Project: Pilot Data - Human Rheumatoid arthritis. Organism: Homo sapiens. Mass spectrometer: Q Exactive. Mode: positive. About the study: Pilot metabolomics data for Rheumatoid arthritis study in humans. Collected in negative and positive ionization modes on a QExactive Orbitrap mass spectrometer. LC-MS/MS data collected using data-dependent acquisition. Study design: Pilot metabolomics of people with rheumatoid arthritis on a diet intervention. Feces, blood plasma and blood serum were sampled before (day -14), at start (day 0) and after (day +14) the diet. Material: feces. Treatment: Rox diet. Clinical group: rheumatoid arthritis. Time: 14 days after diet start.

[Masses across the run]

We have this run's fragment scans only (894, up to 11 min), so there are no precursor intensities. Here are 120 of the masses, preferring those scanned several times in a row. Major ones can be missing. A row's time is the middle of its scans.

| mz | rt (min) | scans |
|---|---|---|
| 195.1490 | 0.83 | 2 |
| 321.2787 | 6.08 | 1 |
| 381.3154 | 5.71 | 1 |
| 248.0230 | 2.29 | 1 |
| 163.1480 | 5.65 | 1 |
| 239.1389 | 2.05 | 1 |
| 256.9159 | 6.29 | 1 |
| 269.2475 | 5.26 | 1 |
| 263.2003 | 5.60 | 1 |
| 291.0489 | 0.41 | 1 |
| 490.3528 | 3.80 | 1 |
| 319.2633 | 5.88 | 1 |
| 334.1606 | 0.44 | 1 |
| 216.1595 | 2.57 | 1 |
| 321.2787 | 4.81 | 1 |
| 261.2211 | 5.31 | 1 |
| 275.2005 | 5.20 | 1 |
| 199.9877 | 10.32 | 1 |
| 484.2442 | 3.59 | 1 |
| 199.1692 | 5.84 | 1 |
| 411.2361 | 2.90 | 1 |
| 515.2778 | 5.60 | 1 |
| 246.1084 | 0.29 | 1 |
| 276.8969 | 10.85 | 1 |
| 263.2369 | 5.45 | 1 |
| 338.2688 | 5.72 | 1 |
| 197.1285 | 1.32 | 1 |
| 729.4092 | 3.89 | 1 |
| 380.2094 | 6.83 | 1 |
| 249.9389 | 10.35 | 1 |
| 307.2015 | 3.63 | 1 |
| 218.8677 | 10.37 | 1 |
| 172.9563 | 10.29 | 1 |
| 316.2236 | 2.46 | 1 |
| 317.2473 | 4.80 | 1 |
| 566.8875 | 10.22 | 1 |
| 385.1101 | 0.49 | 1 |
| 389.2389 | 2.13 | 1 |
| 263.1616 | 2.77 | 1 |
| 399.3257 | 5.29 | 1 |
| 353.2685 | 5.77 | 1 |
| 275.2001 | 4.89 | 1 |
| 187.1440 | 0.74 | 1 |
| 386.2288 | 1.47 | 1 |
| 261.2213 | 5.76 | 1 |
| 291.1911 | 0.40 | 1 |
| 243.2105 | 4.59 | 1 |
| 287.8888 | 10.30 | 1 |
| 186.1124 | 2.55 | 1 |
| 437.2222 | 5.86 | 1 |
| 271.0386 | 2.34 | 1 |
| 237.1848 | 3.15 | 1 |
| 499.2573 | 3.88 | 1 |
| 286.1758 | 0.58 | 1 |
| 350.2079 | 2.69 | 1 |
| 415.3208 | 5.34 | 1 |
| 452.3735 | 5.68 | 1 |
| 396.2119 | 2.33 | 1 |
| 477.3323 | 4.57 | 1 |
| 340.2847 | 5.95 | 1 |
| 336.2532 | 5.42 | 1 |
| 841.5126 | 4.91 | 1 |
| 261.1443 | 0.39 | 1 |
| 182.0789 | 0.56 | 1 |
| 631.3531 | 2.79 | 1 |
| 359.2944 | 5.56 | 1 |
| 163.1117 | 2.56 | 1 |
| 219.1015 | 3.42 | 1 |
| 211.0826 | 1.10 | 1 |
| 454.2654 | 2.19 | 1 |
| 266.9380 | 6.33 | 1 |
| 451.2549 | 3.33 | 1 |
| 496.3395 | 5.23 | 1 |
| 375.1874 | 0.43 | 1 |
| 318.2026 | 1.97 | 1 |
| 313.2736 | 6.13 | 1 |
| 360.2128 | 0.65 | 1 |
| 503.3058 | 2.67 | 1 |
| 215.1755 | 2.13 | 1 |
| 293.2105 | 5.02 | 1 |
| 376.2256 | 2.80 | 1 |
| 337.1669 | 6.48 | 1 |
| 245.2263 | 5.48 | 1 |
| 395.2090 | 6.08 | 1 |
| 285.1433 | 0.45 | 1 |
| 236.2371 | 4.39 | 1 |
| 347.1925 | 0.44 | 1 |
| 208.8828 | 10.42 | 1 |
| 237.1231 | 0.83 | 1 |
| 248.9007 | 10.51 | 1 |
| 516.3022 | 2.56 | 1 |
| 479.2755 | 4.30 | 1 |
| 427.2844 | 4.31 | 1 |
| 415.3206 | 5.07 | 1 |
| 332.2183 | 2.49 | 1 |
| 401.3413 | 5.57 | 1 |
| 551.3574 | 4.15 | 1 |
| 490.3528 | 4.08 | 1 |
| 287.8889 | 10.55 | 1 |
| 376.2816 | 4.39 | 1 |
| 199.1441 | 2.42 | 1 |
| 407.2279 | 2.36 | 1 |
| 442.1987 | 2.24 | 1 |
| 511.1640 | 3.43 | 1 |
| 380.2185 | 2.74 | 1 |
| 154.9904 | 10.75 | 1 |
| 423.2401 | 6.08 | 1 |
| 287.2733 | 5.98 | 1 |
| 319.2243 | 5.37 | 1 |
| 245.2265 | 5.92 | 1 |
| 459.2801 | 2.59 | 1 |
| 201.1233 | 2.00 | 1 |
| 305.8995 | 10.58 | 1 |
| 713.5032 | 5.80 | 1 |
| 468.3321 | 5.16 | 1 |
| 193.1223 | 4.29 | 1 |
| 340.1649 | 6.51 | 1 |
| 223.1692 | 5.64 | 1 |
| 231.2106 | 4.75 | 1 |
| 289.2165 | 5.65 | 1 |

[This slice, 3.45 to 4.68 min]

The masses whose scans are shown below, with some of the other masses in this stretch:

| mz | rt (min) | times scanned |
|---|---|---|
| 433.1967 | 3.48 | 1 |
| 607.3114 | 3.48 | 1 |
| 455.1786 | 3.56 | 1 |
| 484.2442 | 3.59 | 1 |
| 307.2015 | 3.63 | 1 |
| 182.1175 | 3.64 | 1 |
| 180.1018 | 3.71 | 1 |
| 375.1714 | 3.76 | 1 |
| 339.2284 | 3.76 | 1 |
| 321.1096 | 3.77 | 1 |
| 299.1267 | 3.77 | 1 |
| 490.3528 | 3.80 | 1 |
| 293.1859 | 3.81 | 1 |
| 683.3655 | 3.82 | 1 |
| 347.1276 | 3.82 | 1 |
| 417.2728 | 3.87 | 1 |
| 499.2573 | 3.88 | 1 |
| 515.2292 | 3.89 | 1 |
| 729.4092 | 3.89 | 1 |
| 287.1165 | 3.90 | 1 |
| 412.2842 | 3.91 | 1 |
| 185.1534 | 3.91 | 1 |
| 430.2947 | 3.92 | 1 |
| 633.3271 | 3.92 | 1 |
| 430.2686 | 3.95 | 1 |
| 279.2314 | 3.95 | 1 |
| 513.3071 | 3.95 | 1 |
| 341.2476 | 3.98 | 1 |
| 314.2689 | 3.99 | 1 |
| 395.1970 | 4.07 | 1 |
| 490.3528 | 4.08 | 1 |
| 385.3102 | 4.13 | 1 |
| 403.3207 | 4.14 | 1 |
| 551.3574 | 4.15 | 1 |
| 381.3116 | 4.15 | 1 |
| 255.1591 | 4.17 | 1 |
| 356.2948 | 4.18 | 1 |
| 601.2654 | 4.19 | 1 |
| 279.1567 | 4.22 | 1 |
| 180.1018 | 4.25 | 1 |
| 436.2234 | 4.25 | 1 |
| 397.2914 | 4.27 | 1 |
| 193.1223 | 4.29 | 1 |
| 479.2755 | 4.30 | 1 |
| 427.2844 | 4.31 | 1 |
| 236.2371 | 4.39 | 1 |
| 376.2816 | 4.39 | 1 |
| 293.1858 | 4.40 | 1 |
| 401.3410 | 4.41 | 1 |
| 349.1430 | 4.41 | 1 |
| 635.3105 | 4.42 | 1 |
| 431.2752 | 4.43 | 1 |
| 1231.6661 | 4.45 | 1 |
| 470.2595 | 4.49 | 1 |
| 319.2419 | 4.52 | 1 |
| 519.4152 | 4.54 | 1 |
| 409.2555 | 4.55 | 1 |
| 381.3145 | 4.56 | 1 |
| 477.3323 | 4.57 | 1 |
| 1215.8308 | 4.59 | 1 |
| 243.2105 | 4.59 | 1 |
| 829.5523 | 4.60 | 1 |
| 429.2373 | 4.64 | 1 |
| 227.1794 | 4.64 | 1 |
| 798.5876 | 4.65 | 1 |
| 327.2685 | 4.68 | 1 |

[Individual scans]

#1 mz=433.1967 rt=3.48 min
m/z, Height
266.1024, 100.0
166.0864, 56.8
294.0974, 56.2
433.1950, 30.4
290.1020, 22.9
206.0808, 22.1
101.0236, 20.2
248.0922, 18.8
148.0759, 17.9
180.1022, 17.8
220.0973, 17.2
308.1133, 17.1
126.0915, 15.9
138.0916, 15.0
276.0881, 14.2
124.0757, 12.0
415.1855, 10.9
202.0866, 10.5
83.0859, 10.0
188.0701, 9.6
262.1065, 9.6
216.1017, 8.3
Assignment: The ion is C22H29N2O7+.
Peak assignments: m/z 433.1950 C22H29N2O7+ (precursor); m/z 415.1855 C22H27N2O6+ (loss of H2O); m/z 308.1133 C15H18NO6+ (loss of C7H11NO); m/z 294.0974 C14H16NO6+ (loss of C8H13NO); m/z 290.1020 C15H16NO5+ (loss of C7H13NO2); m/z 266.1024 C13H16NO5+ (loss of C9H13NO2); m/z 262.1065 C14H16NO4+ (loss of C8H13NO3); m/z 248.0922 C13H14NO4+ (loss of C9H15NO3); m/z 220.0973 C12H14NO3+; m/z 216.1017 C13H14NO2+; m/z 206.0808 C11H12NO3+; m/z 202.0866 C12H12NO2+; m/z 188.0701 C11H10NO2+; m/z 180.1022 C10H14NO2+; m/z 166.0864 C9H12NO2+; m/z 148.0759 C9H10NO+; m/z 138.0916 C8H12NO+; m/z 126.0915 C7H12NO+; m/z 124.0757 C7H10NO+; m/z 101.0236 C4H5O3+; m/z 83.0859 C6H11+

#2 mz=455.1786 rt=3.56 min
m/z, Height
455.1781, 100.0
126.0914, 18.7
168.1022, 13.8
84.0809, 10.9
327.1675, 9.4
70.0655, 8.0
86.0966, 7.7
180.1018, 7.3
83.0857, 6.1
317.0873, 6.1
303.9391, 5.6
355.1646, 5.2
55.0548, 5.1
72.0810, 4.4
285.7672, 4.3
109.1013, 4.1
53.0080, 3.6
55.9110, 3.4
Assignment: The ion is C22H28N2NaO7+. This ion alone may not settle the call.
Peak assignments: m/z 455.1781 C22H28N2NaO7+ (precursor); m/z 355.1646 C20H23N2O4+ (loss of C2H5NaO3); m/z 327.1675 C17H24N2NaO3+ (loss of C5H4O4); m/z 317.0873 C14H16NNaO6+•; m/z 180.1018 C10H14NO2+; m/z 168.1022 C9H14NO2+; m/z 126.0914 C7H12NO+; m/z 109.1013 C8H13+; m/z 86.0966 C5H12N+; m/z 84.0809 C5H10N+; m/z 83.0857 C6H11+; m/z 72.0810 C4H10N+; m/z 70.0655 C4H8N+; m/z 55.0548 C4H7+

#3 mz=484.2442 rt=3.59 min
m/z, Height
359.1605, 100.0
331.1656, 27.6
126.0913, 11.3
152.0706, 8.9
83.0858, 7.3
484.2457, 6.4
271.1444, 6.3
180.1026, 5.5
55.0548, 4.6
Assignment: The ion is C26H34N3O6+. Likely class: Tetrapyrroles and derivatives.
Peak assignments: m/z 484.2457 C26H34N3O6+ (precursor); m/z 359.1605 C19H23N2O5+ (loss of C7H11NO); m/z 331.1656 C18H23N2O4+ (loss of C8H11NO2); m/z 271.1444 C16H19N2O2+; m/z 180.1026 C10H14NO2+; m/z 152.0706 C8H10NO2+; m/z 126.0913 C7H12NO+; m/z 83.0858 C6H11+; m/z 55.0548 C4H7+

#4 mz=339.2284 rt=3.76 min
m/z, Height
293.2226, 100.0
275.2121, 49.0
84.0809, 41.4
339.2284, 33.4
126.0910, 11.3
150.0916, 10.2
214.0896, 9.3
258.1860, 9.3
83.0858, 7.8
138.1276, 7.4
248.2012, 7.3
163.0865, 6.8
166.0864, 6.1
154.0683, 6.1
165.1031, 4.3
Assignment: Ion C18H31N2O4+, likely [M+H]+ of C18H30N2O4; structure open.
Peak assignments: m/z 339.2284 C18H31N2O4+ (precursor); m/z 293.2226 C17H29N2O2+ (loss of CH2O2); m/z 275.2121 C17H27N2O+ (loss of CH2O2 + H2O); m/z 258.1860 C17H24NO+; m/z 248.2012 C16H26NO+ (loss of C2H5NO3); m/z 166.0864 C9H12NO2+ (loss of C9H19NO2); m/z 165.1031 C9H13N2O+ (loss of C9H18O3); m/z 163.0865 C9H11N2O+ (loss of C9H20O3); m/z 150.0916 C9H12NO+ (loss of C9H19NO3); m/z 138.1276 C9H16N+; m/z 126.0910 C7H12NO+; m/z 84.0809 C5H10N+; m/z 83.0858 C6H11+

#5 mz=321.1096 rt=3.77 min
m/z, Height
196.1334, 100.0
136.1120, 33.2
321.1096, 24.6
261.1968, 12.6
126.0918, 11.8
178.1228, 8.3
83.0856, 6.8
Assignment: The ion is C18H18NaO4+. This ion alone may not settle the call. Much of the strong signal is not assigned to this ion.

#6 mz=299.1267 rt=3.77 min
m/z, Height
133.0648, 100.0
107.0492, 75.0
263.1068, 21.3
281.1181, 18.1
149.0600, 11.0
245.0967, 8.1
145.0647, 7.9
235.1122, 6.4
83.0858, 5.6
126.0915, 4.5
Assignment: Putatively Enterolactone (C18H18O4, [M+H]+): O=C1OCC(Cc2cccc(O)c2)C1Cc1cccc(O)c1.
Peak assignments: m/z 281.1181 C18H17O3+ (loss of H2O); m/z 263.1068 C18H15O2+ (loss of 2 H2O); m/z 245.0967 C18H13O+ (loss of 3 H2O); m/z 235.1122 C17H15O+ (loss of CH2O2 + H2O); m/z 149.0600 C9H9O2+ (loss of C9H10O2); m/z 145.0647 C10H9O+ (loss of C8H10O3); m/z 133.0648 C9H9O+ (loss of C9H10O3); m/z 107.0492 C7H7O+ (*Cc1cccc(O)c1)

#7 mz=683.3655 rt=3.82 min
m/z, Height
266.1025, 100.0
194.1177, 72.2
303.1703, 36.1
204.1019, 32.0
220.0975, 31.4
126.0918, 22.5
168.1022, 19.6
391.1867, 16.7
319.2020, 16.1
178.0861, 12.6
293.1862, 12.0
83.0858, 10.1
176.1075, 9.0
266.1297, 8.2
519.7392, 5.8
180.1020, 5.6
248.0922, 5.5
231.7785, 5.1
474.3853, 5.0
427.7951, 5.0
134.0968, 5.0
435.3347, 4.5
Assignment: By mass alone: 168.1022 C9H14NO2+, 126.0918 C7H12NO+, 83.0858 C6H11+.

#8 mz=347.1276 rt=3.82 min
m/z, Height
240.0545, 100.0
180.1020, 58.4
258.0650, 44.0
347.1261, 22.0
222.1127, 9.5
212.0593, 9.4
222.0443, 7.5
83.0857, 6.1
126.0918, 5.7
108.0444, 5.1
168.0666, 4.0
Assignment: By mass alone: 126.0918 C7H12NO+, 108.0444 C6H6NO+, 83.0857 C6H11+.

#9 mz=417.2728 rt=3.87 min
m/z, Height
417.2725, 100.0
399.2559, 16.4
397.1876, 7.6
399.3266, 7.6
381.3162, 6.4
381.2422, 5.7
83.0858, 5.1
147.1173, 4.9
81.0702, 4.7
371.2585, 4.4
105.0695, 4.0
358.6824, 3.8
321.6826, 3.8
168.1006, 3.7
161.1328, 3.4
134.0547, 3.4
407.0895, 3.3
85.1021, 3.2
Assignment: The ion is C22H38N2NaO4+. This ion alone may not settle the call.

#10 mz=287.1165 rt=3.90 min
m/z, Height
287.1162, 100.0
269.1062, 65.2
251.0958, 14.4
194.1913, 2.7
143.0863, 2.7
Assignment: Losses from the precursor: H2O to 269.1062, 2 H2O to 251.0958.

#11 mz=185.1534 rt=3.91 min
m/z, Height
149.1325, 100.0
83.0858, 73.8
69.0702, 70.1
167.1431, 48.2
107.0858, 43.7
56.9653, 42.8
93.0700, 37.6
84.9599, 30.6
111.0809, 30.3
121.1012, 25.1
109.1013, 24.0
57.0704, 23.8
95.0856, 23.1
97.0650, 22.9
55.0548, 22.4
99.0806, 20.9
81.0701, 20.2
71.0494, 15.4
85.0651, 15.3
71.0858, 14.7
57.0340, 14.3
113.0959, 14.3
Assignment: Likely delta-Undecalactone, CCCCCCC1CCCC(=O)O1 or a close isomer (C11H20O2, [M+H]+).
Peak assignments: m/z 167.1431 C11H19O+ (loss of H2O); m/z 149.1325 C11H17+ (loss of 2 H2O); m/z 121.1012 C9H13+; m/z 113.0959 C7H13O+ (loss of C4H8O); m/z 111.0809 C7H11O+ (loss of C4H10O); m/z 109.1013 C8H13+ (loss of C3H8O2); m/z 107.0858 C8H11+; m/z 99.0806 C6H11O+ (loss of C5H10O); m/z 97.0650 C6H9O+ (loss of C5H12O); m/z 95.0856 C7H11+ (loss of C4H10O2); m/z 93.0700 C7H9+; m/z 85.0651 C5H9O+ (loss of C6H12O); m/z 83.0858 C6H11+ (loss of C5H10O2); m/z 81.0701 C6H9+ (loss of C5H12O2); m/z 71.0858 C5H11+ (loss of C6H10O2); m/z 71.0494 C4H7O+ (loss of C7H14O); m/z 69.0702 C5H9+ (loss of C6H12O2); m/z 57.0704 C4H9+ (loss of C7H12O2); m/z 57.0340 C3H5O+ (loss of C8H16O); m/z 55.0548 C4H7+ (loss of C7H14O2)
Ranked candidates: delta-Undecalactone, CCCCCCC1CCCC(=O)O1 as [M+H]+: 0.15; 11-hydroxyundecanoic acid, O=C(O)CCCCCCCCCCO as [M+H-H2O]+: 0.06; CCCCCCC1(C)CCC(=O)O1 as [M+H]+: 0.04; not listed: 0.75

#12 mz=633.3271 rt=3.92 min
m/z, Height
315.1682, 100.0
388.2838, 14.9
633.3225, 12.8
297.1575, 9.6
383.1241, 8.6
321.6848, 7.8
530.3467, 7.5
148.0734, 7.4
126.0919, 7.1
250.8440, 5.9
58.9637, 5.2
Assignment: Best ion formula, uncertain: C33H46N4NaO7+. This ion alone may not settle the call.
Peak assignments: m/z 633.3225 C33H46N4NaO7+ (precursor); m/z 388.2838 C24H38NO3+; m/z 383.1241 C20H19N2O6+; m/z 315.1682 C16H24N2NaO3+; m/z 297.1575 C16H22N2NaO2+; m/z 148.0734 C7H11NNaO+; m/z 126.0919 C7H12NO+

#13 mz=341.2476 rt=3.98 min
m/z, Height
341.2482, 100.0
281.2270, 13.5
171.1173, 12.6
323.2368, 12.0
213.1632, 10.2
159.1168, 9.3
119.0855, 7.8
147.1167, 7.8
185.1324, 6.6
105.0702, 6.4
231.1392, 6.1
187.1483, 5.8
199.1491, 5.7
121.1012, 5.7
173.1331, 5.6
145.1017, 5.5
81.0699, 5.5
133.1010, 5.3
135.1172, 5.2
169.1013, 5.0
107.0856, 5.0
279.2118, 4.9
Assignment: Ion C23H33O2+, likely [M+H-2H2O]+ of C23H36O4; structure open. Likely class: Steroids and steroid derivatives.
Peak assignments: m/z 341.2482 C23H33O2+ (precursor); m/z 323.2368 C23H31O+ (loss of H2O); m/z 281.2270 C21H29+ (loss of C2H4O2); m/z 279.2118 C21H27+ (loss of C2H6O2); m/z 213.1632 C16H21+ (loss of C7H12O2); m/z 199.1491 C15H19+ (loss of C8H14O2); m/z 187.1483 C14H19+ (loss of C9H14O2); m/z 185.1324 C14H17+ (loss of C9H16O2); m/z 173.1331 C13H17+ (loss of C10H16O2); m/z 171.1173 C13H15+ (loss of C10H18O2); m/z 169.1013 C13H13+ (loss of C10H20O2); m/z 159.1168 C12H15+ (loss of C11H18O2); m/z 147.1167 C11H15+ (loss of C12H18O2); m/z 145.1017 C11H13+ (loss of C12H20O2); m/z 135.1172 C10H15+; m/z 133.1010 C10H13+; m/z 121.1012 C9H13+; m/z 119.0855 C9H11+; m/z 107.0856 C8H11+; m/z 105.0702 C8H9+; m/z 81.0699 C6H9+
Ranked candidates for C23H36O4 [M+H-2H2O]+: CC(CC(=O)O)C1CCC2C3C=CC4CC(O)CCC4(C)C3CC(O)C12C: 0.08; CC(CC(=O)O)C1C=CC2C3C(O)CC4CC(O)CCC4(C)C3CCC12C (in silico): 0.03; not listed: 0.89

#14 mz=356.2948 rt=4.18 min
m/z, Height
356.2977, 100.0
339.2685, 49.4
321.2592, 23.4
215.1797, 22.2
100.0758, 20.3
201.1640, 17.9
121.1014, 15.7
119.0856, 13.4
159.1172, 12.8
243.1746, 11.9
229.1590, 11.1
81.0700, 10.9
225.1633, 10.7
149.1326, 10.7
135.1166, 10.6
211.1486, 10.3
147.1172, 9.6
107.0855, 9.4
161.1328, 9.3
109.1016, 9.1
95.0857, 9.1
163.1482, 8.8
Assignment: Losses from the precursor: NH3 to 339.2685. By mass alone: 163.1482 C12H19+, 161.1328 C12H17+, 159.1172 C12H15+, 149.1326 C11H17+, 147.1172 C11H15+, 135.1166 C10H15+, 121.1014 C9H13+, 119.0856 C9H11+, 109.1016 C8H13+, 107.0855 C8H11+, 100.0758 C5H10NO+, 95.0857 C7H11+, 81.0700 C6H9+.

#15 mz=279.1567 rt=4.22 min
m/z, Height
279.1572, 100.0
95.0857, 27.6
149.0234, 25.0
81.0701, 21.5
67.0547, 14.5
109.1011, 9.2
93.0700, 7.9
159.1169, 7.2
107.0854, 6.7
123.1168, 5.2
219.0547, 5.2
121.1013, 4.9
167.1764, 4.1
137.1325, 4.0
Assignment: Best ion formula, uncertain: C14H24NaO4+.
Peak assignments: m/z 279.1572 C14H24NaO4+ (precursor); m/z 159.1169 C12H15+; m/z 137.1325 C10H17+ (loss of C4H7NaO4); m/z 123.1168 C9H15+ (loss of C5H9NaO4); m/z 121.1013 C9H13+ (loss of C5H11NaO4); m/z 109.1011 C8H13+ (loss of C6H11NaO4); m/z 107.0854 C8H11+ (loss of C6H13NaO4); m/z 95.0857 C7H11+ (loss of C7H13NaO4); m/z 93.0700 C7H9+ (loss of C7H15NaO4); m/z 81.0701 C6H9+ (loss of C8H15NaO4); m/z 67.0547 C5H7+

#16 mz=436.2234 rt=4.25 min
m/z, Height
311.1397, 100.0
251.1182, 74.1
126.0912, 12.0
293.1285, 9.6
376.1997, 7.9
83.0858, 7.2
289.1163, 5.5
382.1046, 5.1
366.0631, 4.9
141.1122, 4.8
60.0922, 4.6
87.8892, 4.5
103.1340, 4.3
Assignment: Best ion formula, uncertain: C25H30N3O4+.
Peak assignments: m/z 311.1397 C18H19N2O3+ (loss of C7H11NO); m/z 293.1285 C18H17N2O2+ (loss of C7H13NO2); m/z 251.1182 C16H15N2O+ (loss of C9H15NO3); m/z 126.0912 C7H12NO+; m/z 83.0858 C6H11+

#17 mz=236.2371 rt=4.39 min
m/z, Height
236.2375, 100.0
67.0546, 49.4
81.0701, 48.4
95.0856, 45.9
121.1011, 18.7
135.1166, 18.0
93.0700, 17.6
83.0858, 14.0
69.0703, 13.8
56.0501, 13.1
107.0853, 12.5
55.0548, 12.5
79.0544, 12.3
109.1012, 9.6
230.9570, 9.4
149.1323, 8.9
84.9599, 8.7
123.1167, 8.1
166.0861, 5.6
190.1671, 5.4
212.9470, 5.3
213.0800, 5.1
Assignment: Ion C16H30N+, likely [M+H]+ of C16H29N; structure open.
Peak assignments: m/z 236.2375 C16H30N+ (precursor); m/z 149.1323 C11H17+ (loss of C5H13N); m/z 135.1166 C10H15+ (loss of C6H15N); m/z 123.1167 C9H15+ (loss of C7H15N); m/z 121.1011 C9H13+ (loss of C7H17N); m/z 109.1012 C8H13+ (loss of C8H17N); m/z 107.0853 C8H11+ (loss of C8H19N); m/z 95.0856 C7H11+ (loss of C9H19N); m/z 93.0700 C7H9+ (loss of C9H21N); m/z 83.0858 C6H11+ (loss of C10H19N); m/z 81.0701 C6H9+ (loss of C10H21N); m/z 79.0544 C6H7+ (loss of C10H23N); m/z 69.0703 C5H9+ (loss of C11H21N); m/z 67.0546 C5H7+ (loss of C11H23N); m/z 56.0501 C3H6N+ (loss of C13H24); m/z 55.0548 C4H7+ (loss of C12H23N)
Ranked candidates for C16H29N [M+H]+: CCCCC=CC=CC=CCCCCCCN (in silico): 0.12; not listed: 0.88

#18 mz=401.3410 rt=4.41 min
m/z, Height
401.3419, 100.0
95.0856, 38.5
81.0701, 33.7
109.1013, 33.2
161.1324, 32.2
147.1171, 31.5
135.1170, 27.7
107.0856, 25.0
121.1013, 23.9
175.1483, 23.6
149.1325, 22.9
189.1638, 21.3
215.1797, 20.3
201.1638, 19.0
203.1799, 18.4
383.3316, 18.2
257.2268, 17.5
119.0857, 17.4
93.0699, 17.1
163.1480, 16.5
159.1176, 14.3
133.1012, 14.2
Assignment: Losses from the precursor: H2O to 383.3316. By mass alone: 163.1480 C12H19+, 161.1324 C12H17+, 149.1325 C11H17+, 147.1171 C11H15+, 135.1170 C10H15+, 133.1012 C10H13+, 121.1013 C9H13+, 119.0857 C9H11+, 109.1013 C8H13+, 107.0856 C8H11+, 95.0856 C7H11+, 93.0699 C7H9+, 81.0701 C6H9+.

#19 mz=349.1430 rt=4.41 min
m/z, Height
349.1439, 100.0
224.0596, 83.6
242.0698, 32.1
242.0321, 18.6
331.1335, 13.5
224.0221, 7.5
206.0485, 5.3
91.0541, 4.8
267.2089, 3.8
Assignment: Losses from the precursor: H2O to 331.1335. By mass alone: 91.0541 C7H7+.

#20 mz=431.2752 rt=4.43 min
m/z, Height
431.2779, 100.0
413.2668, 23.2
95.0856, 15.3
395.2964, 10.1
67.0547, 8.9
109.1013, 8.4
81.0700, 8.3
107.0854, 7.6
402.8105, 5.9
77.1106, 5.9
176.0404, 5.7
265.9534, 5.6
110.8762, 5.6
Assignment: Tentatively cholic acid, CC(CCC(=O)O)C1CCC2C3C(O)CC4CC(O)CCC4(C)C3CC(O)C12C or a related isomer (C24H40O5, [M+Na]+). This scan alone may not settle the call.
Peak assignments: m/z 431.2779 C24H40NaO5+ (precursor); m/z 413.2668 C24H38NaO4+ (loss of H2O); m/z 109.1013 C8H13+; m/z 107.0854 C8H11+; m/z 95.0856 C7H11+; m/z 81.0700 C6H9+; m/z 67.0547 C5H7+
Ranked candidates for C24H40O5 [M+Na]+: cholic acid, CC(CCC(=O)O)C1CCC2C3C(O)CC4CC(O)CCC4(C)C3CC(O)C12C: 0.06; 3alpha,12alpha,16alpha-Trihydroxy-5beta-cholan-24-oic Acid, CC(CCC(=O)O)C1C(O)CC2C3CCC4CC(O)CCC4(C)C3CC(O)C21C: 0.06; 3alpha,11beta,12beta-Trihydroxy-5beta-cholan-24-oic Acid, CC(CCC(=O)O)C1CCC2C3CCC4CC(O)CCC4(C)C3C(O)C(O)C12C: 0.05; avicholic acid, CC(CCC(=O)O)C1C(O)CC2C3C(O)CC4CC(O)CCC4(C)C3CCC21C: 0.03; 6a,12a-Dihydroxylithocholic acid, CC(CCC(=O)O)C1CCC2C3CC(O)C4CC(O)CCC4(C)C3CC(O)C12C: 0.03; not listed: 0.77

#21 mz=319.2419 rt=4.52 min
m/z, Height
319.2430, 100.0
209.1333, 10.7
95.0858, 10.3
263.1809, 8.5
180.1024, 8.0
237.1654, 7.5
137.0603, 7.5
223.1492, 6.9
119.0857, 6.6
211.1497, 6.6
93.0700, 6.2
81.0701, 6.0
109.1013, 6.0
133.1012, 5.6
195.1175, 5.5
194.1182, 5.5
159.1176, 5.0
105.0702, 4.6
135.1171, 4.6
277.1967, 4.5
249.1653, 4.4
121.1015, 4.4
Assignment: Best ion formula, uncertain: C24H31+. This ion alone may not settle the call.
Peak assignments: m/z 319.2430 C24H31+ (precursor); m/z 209.1333 C16H17+ (loss of C8H14); m/z 195.1175 C15H15+ (loss of C9H16); m/z 159.1176 C12H15+ (loss of C12H16); m/z 135.1171 C10H15+ (loss of C14H16); m/z 133.1012 C10H13+ (loss of C14H18); m/z 121.1015 C9H13+ (loss of C15H18); m/z 119.0857 C9H11+; m/z 109.1013 C8H13+; m/z 105.0702 C8H9+; m/z 95.0858 C7H11+; m/z 93.0700 C7H9+; m/z 81.0701 C6H9+

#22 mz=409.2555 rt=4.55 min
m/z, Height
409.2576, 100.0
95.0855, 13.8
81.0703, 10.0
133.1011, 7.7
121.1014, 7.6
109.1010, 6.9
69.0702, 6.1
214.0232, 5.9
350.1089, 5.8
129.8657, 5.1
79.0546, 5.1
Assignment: Best ion formula, uncertain: C21H38NaO6+. This ion alone may not settle the call.
Peak assignments: m/z 409.2576 C21H38NaO6+ (precursor); m/z 133.1011 C10H13+; m/z 121.1014 C9H13+; m/z 109.1010 C8H13+; m/z 95.0855 C7H11+; m/z 81.0703 C6H9+; m/z 79.0546 C6H7+; m/z 69.0702 C5H9+

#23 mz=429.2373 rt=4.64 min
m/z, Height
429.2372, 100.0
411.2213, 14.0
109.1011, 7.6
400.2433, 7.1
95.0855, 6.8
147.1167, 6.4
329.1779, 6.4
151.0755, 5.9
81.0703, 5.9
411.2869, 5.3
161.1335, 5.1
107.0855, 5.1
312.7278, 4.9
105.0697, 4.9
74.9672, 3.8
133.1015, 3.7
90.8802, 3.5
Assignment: By mass alone: 151.0755 C9H11O2+, 147.1167 C11H15+, 133.1015 C10H13+, 109.1011 C8H13+, 107.0855 C8H11+, 105.0697 C8H9+, 95.0855 C7H11+, 81.0703 C6H9+.

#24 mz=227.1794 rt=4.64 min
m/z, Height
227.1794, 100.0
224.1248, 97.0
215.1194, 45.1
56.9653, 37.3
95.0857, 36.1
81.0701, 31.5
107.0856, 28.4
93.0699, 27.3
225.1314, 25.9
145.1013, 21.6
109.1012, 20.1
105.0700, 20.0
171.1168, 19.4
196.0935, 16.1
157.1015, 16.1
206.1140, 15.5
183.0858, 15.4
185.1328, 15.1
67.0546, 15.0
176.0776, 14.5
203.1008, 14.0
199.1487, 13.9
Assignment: Best ion formula, uncertain: C17H23+.
Peak assignments: m/z 227.1794 C17H23+ (precursor); m/z 199.1487 C15H19+ (loss of C2H4); m/z 185.1328 C14H17+ (loss of C3H6); m/z 171.1168 C13H15+ (loss of C4H8); m/z 157.1015 C12H13+ (loss of C5H10); m/z 145.1013 C11H13+ (loss of C6H10); m/z 109.1012 C8H13+ (loss of C9H10); m/z 107.0856 C8H11+ (loss of C9H12); m/z 105.0700 C8H9+ (loss of C9H14); m/z 95.0857 C7H11+ (loss of C10H12); m/z 93.0699 C7H9+ (loss of C10H14); m/z 81.0701 C6H9+ (loss of C11H14); m/z 67.0546 C5H7+ (loss of C12H16)

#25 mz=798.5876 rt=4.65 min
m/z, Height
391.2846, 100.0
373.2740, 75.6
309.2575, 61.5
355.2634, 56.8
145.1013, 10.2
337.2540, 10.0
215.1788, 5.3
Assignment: Likely 12-Ketolithocholic acid, CC(CCC(=O)O)C1CCC2C3CCC4CC(O)CCC4(C)C3CC(=O)C12C or a close isomer (C24H38O4, [2M+NH4]+). This ion alone may not settle the call.
Peak assignments: m/z 391.2846 C24H39O4+; m/z 373.2740 C24H37O3+; m/z 355.2634 C24H35O2+; m/z 309.2575 C23H33+; m/z 215.1788 C16H23+; m/z 145.1013 C11H13+

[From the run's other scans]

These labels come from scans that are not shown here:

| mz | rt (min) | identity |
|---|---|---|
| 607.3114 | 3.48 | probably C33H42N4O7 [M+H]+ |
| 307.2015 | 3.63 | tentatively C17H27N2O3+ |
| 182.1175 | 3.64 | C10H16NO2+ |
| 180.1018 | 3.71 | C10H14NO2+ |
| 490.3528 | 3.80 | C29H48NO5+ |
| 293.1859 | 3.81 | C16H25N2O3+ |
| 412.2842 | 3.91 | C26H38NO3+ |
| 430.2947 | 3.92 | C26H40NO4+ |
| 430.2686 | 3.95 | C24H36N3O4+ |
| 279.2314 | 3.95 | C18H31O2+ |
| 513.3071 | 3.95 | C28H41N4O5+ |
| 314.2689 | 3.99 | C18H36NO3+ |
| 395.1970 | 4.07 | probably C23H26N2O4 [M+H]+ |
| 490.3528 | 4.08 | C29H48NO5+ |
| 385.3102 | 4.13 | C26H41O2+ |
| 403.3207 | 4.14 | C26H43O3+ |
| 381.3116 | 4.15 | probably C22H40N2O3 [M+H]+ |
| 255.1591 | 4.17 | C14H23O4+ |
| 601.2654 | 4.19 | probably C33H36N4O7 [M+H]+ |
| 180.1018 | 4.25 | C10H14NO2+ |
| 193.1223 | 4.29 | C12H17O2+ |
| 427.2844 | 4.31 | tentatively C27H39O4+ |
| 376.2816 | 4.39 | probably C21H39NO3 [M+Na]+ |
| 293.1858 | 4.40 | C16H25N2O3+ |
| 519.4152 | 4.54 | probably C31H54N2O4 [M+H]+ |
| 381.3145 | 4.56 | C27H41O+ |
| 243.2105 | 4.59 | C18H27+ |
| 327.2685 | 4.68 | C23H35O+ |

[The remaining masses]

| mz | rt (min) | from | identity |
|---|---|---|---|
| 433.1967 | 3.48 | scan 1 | C22H29N2O7+ |
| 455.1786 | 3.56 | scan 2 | probably C22H28N2NaO7+ |
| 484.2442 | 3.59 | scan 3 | C26H34N3O6+ |
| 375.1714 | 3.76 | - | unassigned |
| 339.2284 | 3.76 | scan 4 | probably C18H30N2O4 [M+H]+ |
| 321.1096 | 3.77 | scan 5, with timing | probably [M+Na]+ of the molecule that gives 299.1267 (putatively Enterolactone) |
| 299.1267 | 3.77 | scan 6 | putatively Enterolactone, C18H18O4 [M+H]+ |
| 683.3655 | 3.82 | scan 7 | unassigned |
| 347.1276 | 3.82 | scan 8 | unassigned |
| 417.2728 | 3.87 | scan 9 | probably C22H38N2NaO4+ |
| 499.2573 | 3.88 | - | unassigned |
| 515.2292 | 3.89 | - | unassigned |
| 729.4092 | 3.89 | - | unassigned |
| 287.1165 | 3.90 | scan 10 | unassigned |
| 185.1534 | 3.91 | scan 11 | likely delta-Undecalactone or an isomer, C11H20O2 [M+H]+ |
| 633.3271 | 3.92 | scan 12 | tentatively C33H46N4NaO7+ |
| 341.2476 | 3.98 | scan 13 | probably C23H36O4 [M+H-2H2O]+ |
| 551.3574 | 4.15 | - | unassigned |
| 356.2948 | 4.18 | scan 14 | unassigned |
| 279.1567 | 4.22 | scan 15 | tentatively C14H24NaO4+ |
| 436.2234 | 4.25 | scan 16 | tentatively C25H30N3O4+ |
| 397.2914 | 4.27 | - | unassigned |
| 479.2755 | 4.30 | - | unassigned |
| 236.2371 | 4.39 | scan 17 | probably C16H29N [M+H]+ |
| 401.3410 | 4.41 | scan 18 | unassigned |
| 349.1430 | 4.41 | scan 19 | unassigned |
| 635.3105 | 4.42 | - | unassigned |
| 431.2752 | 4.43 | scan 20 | tentatively cholic acid or an isomer, C24H40O5 [M+Na]+ |
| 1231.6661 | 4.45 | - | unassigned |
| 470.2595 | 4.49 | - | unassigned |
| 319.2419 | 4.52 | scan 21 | tentatively C24H31+ |
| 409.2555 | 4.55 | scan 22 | tentatively C21H38NaO6+ |
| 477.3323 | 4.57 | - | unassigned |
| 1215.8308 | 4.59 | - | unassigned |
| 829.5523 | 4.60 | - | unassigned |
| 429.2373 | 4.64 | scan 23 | unassigned |
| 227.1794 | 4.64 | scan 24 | tentatively C17H23+ |
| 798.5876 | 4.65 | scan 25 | likely 12-Ketolithocholic acid or an isomer, C24H38O4 [2M+NH4]+ |

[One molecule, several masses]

- At 3.77 min, 2 masses probably come from one molecule, putatively Enterolactone (C18H18O4): 299.1267 [M+H]+ and 321.1096 [M+Na]+.